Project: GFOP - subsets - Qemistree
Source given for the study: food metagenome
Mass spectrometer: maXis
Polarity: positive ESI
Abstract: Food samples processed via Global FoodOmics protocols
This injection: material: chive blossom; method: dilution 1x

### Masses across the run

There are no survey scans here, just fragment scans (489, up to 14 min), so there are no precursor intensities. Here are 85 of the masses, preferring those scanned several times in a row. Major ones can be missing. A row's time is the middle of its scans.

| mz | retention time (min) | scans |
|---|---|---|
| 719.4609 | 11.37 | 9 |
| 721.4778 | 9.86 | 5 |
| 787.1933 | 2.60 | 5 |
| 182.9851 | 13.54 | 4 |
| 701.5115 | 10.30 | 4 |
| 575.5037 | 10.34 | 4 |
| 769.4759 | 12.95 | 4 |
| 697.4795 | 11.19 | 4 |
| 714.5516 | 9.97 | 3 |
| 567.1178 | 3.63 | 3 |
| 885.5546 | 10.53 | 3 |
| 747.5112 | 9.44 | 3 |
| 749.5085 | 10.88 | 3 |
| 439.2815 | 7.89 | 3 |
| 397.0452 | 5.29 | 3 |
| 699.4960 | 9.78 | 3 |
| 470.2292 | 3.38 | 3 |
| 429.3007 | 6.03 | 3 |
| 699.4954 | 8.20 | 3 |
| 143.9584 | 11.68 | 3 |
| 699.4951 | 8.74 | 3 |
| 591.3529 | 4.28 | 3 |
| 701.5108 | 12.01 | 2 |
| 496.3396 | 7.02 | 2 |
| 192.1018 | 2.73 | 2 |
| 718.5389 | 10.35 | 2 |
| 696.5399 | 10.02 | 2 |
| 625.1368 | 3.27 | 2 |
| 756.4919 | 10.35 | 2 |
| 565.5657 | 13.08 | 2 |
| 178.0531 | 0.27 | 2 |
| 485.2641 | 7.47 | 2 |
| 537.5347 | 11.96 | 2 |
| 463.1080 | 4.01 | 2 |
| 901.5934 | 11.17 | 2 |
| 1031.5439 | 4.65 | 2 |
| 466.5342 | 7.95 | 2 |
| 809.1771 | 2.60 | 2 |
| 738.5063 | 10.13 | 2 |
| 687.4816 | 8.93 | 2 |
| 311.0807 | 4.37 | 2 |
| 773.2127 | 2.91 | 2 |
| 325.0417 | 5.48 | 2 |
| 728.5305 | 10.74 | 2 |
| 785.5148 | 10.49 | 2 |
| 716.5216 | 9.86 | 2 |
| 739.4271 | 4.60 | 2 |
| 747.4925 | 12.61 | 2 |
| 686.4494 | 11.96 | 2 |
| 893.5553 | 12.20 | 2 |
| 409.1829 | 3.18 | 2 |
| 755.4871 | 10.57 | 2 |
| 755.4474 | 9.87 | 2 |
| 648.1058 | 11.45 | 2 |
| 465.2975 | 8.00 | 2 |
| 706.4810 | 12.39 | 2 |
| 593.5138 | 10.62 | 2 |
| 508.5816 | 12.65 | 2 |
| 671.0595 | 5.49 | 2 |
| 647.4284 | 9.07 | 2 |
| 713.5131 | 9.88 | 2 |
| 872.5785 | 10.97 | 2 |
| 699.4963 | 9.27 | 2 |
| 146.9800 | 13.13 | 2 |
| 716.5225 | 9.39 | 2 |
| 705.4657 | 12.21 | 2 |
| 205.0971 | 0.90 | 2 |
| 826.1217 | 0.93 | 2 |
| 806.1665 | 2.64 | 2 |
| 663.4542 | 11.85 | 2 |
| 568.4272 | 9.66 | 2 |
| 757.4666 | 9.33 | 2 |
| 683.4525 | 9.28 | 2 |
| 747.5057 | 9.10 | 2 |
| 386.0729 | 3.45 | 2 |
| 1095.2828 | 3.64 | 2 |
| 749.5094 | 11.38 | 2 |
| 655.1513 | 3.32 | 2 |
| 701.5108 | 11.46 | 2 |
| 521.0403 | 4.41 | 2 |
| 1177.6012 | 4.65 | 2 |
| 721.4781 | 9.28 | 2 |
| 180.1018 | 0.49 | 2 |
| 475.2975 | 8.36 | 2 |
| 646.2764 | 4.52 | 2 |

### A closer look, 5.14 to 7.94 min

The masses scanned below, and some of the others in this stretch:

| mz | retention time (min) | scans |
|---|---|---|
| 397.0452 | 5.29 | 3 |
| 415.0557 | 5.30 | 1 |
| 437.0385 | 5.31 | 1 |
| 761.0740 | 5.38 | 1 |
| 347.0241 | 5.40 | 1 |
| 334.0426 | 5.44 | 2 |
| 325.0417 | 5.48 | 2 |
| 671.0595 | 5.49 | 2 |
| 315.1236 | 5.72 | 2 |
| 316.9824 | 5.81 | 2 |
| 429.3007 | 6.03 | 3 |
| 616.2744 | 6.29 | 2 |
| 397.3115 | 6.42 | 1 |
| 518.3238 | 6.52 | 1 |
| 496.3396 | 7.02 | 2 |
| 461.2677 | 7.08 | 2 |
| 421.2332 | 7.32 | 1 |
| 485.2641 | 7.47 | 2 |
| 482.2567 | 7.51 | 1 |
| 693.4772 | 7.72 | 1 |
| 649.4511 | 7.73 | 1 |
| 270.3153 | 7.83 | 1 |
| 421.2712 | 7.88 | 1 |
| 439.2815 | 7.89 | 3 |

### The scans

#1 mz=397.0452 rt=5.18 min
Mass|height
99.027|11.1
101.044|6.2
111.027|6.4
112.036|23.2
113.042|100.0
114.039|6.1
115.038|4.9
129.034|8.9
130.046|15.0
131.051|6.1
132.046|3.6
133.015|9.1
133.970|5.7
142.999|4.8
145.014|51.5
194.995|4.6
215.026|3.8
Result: Ranked ion formulas (unconfirmed): C14H13N4O8S+, score 0.42. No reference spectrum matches.

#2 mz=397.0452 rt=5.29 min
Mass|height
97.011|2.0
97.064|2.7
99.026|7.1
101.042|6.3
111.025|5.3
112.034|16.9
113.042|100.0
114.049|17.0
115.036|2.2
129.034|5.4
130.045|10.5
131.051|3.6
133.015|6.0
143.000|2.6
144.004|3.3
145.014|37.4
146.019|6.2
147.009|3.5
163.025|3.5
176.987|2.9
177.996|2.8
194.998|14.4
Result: Ranked ion formulas (unconfirmed): C14H13N4O8S+, score 0.59. If right, neutral C14H12N4O8S, [M+H]+. If C14H13N4O8S+: fragments: 129.034 C9H5O+, 113.042 C6H9S+, 111.025 C6H7S+, 99.026 C5H7S+. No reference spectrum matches.

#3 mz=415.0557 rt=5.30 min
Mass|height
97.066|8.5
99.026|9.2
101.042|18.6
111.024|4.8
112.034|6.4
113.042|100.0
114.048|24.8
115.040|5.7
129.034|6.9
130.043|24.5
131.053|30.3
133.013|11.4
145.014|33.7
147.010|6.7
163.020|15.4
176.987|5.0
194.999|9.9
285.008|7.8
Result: By mass alone: 145.014 C5H5O5+, 115.040 C5H7O3+, 97.066 C6H9O+. No confident formula. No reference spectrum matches.

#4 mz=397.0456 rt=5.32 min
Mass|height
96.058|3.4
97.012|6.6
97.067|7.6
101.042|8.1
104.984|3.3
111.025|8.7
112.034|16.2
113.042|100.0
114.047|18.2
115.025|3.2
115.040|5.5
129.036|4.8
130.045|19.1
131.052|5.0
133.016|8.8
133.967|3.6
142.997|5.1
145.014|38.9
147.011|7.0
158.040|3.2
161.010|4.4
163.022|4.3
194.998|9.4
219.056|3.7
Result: By mass alone: 142.997 C5H3O5+. Ranked ion formulas (unconfirmed): C14H13N4O8S+, score 0.18. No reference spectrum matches.

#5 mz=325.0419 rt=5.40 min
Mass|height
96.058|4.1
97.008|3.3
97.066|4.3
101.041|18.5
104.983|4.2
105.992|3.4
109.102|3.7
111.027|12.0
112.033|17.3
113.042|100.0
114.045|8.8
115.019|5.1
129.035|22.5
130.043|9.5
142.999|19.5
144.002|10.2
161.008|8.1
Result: Ranked ion formulas (unconfirmed): C12H13N4O3S2+, score 0.23. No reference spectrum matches.

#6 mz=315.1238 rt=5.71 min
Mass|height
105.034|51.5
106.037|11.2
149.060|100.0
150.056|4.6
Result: [M+H]+ of C18H18O5; probably Diethylene glycol dibenzoate, O=C(OCCOCCOC(=O)c1ccccc1)c1ccccc1 or a near isomer. (p = 0.89).
Chance of each structure for C18H18O5 [M+H]+: 0.46 Diethylene glycol dibenzoate, O=C(OCCOCCOC(=O)c1ccccc1)c1ccccc1; 0.54 not listed
Peaks: m/z 149.060 C9H9O2+; m/z 105.034 C7H5O+

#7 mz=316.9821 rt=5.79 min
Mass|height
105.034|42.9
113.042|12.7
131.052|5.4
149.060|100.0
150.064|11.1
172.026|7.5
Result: No confident formula. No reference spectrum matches.

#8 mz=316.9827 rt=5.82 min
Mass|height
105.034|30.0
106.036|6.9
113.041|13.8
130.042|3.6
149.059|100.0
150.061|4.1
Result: Ranked ion formulas (unconfirmed): C10H11ClKO7+, score 0.09. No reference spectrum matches.

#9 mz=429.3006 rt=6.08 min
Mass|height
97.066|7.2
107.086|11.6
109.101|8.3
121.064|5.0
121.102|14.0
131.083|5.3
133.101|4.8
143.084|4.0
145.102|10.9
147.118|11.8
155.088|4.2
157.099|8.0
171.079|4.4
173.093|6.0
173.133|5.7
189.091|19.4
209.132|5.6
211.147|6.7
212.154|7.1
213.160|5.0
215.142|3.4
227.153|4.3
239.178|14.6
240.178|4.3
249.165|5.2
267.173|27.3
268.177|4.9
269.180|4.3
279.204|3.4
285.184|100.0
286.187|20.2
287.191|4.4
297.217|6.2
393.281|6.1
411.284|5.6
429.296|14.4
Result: Likely formula C27H40O4 ([M+H]+, ion C27H41O4+). (p = 0.93).
Peaks: m/z 429.296 C27H41O4+ (precursor); m/z 393.281 C27H37O2+ (2 H2O lost); m/z 285.184 C19H25O2+; m/z 239.178 C18H23+; m/z 211.147 C16H19+; m/z 209.132 C16H17+; m/z 189.091 C12H13O2+; m/z 173.133 C13H17+; m/z 145.102 C11H13+; m/z 133.101 C10H13+; m/z 121.102 C9H13+; m/z 109.101 C8H13+; m/z 107.086 C8H11+

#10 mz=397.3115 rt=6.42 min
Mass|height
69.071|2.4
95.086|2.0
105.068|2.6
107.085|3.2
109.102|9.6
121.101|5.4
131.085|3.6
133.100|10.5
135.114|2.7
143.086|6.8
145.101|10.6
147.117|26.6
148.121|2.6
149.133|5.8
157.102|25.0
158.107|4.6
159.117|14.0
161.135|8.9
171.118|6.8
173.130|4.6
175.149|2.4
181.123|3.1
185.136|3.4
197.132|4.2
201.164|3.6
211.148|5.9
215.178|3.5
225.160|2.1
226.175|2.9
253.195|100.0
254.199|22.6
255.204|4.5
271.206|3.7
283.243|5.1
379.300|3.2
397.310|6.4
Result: Composition C27H41O2+; not identified further. (p = 1.00).
Peaks: m/z 397.310 C27H41O2+ (precursor); m/z 283.243 C21H31+; m/z 253.195 C19H25+; m/z 211.148 C16H19+; m/z 197.132 C15H17+; m/z 159.117 C12H15+; m/z 157.102 C12H13+; m/z 149.133 C11H17+; m/z 147.117 C11H15+; m/z 145.101 C11H13+; m/z 143.086 C11H11+; m/z 133.100 C10H13+; m/z 121.101 C9H13+; m/z 109.102 C8H13+

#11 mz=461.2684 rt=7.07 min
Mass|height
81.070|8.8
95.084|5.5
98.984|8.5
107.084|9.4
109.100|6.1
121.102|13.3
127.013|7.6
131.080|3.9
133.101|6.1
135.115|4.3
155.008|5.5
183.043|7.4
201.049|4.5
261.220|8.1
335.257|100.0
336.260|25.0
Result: By mass alone: 133.101 C10H13+, 81.070 C6H9+. No confident formula. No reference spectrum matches.

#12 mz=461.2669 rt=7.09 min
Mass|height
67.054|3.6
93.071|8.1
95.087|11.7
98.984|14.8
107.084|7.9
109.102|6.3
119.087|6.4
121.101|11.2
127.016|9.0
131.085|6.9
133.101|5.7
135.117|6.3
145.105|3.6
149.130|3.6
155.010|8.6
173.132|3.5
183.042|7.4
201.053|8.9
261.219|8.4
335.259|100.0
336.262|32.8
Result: Likely formula C23H41O7P ([M+H]+, ion C23H42O7P+). (p = 1.00). Likely class: Glycerophospholipids.
Chance of each structure for C23H41O7P [M+H]+: 0.44 CCC=CCC=CCC=CCCCCCCCC(=O)OCC(O)COP(=O)(O)OCC; 0.04 CCC=CCC=CCC=CCCCCCCCC(=O)OC(CO)COP(=O)(O)OCC (in silico); 0.52 not listed
Peaks: m/z 335.259 C21H35O3+; m/z 201.053 C5H14O6P+; m/z 183.042 C5H12O5P+; m/z 155.010 C3H8O5P+; m/z 135.117 C10H15+; m/z 133.101 C10H13+; m/z 131.085 C10H11+; m/z 127.016 C2H8O4P+; m/z 121.101 C9H13+; m/z 109.102 C8H13+; m/z 98.984 H4O4P+; m/z 93.071 C7H9+

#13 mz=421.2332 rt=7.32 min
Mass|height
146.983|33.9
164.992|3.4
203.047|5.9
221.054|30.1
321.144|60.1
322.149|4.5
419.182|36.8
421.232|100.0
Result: Likely formula C18H39O7P ([M+Na]+, ion C18H39NaO7P+). (p = 0.97). Likely class: Organic phosphoric acids and derivatives.
Chance of each structure for C18H39O7P [M+Na]+: 0.17 Tri(butoxyethyl)phosphate, CCCCOCCOP(=O)(OCCOCCCC)OCCOCCCC; 0.83 not listed
Peaks: m/z 421.232 C18H39NaO7P+ (precursor); m/z 321.144 C12H27NaO6P+; m/z 164.992 C2H7NaO5P+; m/z 146.983 C2H5NaO4P+

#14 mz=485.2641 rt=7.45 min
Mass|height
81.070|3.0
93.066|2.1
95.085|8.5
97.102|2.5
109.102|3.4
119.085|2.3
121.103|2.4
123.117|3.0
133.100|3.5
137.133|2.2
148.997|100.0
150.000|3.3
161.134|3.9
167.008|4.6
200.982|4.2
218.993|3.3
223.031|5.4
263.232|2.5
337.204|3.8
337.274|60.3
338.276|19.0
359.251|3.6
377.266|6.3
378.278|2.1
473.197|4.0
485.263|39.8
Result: [M+Na]+ of C23H43O7P; a weak lead is CCCCCC=CCC=CCCCCCCCC(=O)OCC(O)COP(=O)(O)OCC or something close to it. (p = 0.52). Likely class: Glycerophospholipids.
Chance of each structure for C23H43O7P [M+Na]+: 0.35 CCCCCC=CCC=CCCCCCCCC(=O)OCC(O)COP(=O)(O)OCC; 0.07 CCCCCC=CCC=CCCCCCCCC(=O)OCC(O)COP(=O)(OC)OC (in silico); 0.58 not listed
Peaks: m/z 485.263 C23H43NaO7P+ (precursor); m/z 377.266 C21H38NaO4+; m/z 337.274 C21H37O3+; m/z 167.008 C2H9NaO5P+; m/z 148.997 C2H7NaO4P+; m/z 95.085 C7H11+

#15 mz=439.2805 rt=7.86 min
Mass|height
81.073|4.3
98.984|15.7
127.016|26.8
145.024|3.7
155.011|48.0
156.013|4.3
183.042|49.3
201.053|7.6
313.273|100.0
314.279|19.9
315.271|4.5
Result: [M+H]+ of C21H43O7P; a weak lead is CCCCCCCCCCCCCCCC(=O)OCC(O)COP(=O)(O)OCC or something close to it. (p = 0.69). Likely class: Glycerophospholipids.
Peaks: m/z 313.273 C19H37O3+; m/z 201.053 C5H14O6P+; m/z 183.042 C5H12O5P+; m/z 155.011 C3H8O5P+; m/z 127.016 C2H8O4P+; m/z 98.984 H4O4P+

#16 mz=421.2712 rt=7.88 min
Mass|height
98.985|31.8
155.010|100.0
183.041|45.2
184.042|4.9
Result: Appears at about the same time as scan 15, and together they fit one molecule, C21H43O7P, as [M+H]+ there and [M+H-H2O]+ here. So this ion is probably C21H42O6P+.
Peaks: m/z 183.041 C5H12O5P+; m/z 155.010 C3H8O5P+; m/z 98.985 H4O4P+

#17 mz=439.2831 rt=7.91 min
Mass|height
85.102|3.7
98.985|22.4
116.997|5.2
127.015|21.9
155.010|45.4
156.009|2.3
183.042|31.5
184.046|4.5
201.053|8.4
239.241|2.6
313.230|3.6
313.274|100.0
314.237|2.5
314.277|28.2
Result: [M+H]+ of C21H43O7P; a weak lead is CCCCCCCCCCCCCCCC(=O)OCC(O)COP(=O)(O)OCC or something close to it. (p = 0.69). Likely class: Glycerophospholipids.
Peaks: m/z 313.274 C19H37O3+; m/z 201.053 C5H14O6P+; m/z 183.042 C5H12O5P+; m/z 155.010 C3H8O5P+; m/z 127.015 C2H8O4P+; m/z 98.985 H4O4P+

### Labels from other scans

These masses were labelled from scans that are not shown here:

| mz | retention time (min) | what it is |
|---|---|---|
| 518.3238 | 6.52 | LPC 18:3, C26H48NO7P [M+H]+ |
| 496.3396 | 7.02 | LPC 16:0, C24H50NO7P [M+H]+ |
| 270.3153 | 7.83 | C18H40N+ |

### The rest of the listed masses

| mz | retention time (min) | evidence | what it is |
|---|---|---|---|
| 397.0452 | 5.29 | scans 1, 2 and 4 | unknown |
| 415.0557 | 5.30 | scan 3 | unknown |
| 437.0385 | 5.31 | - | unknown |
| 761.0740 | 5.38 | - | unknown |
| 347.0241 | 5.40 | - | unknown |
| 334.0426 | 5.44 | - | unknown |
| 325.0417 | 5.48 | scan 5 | unknown |
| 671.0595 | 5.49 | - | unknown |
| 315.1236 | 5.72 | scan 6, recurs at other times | likely Diethylene glycol dibenzoate or an isomer, C18H18O5 [M+H]+, usually a lab contaminant (perhaps background, or a peak's tail) |
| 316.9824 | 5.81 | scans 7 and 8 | unknown |
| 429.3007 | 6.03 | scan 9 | probably C27H40O4 [M+H]+ |
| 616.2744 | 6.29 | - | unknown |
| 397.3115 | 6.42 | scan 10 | C27H41O2+ |
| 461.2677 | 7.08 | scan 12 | probably C23H41O7P [M+H]+ |
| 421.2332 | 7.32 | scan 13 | probably C18H39O7P [M+Na]+ |
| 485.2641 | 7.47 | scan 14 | tentatively CCCCCC=CCC=CCCCCCCCC(=O)OCC(O)COP(=O)(O)OCC or an isomer, C23H43O7P [M+Na]+ |
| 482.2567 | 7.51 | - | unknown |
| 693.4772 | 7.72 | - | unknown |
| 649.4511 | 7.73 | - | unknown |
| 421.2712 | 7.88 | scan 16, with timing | probably [M+H-H2O]+ of the molecule that gives 439.2815 (tentatively CCCCCCCCCCCCCCCC(=O)OCC(O)COP(=O)(O)OCC or an isomer) |
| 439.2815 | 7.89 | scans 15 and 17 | tentatively CCCCCCCCCCCCCCCC(=O)OCC(O)COP(=O)(O)OCC or an isomer, C21H43O7P [M+H]+ |

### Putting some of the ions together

- At 7.89 min, 2 masses probably come from one molecule, tentatively CCCCCCCCCCCCCCCC(=O)OCC(O)COP(=O)(O)OCC or an isomer (C21H43O7P): 439.2815 [M+H]+ and 421.2712 [M+H-H2O]+.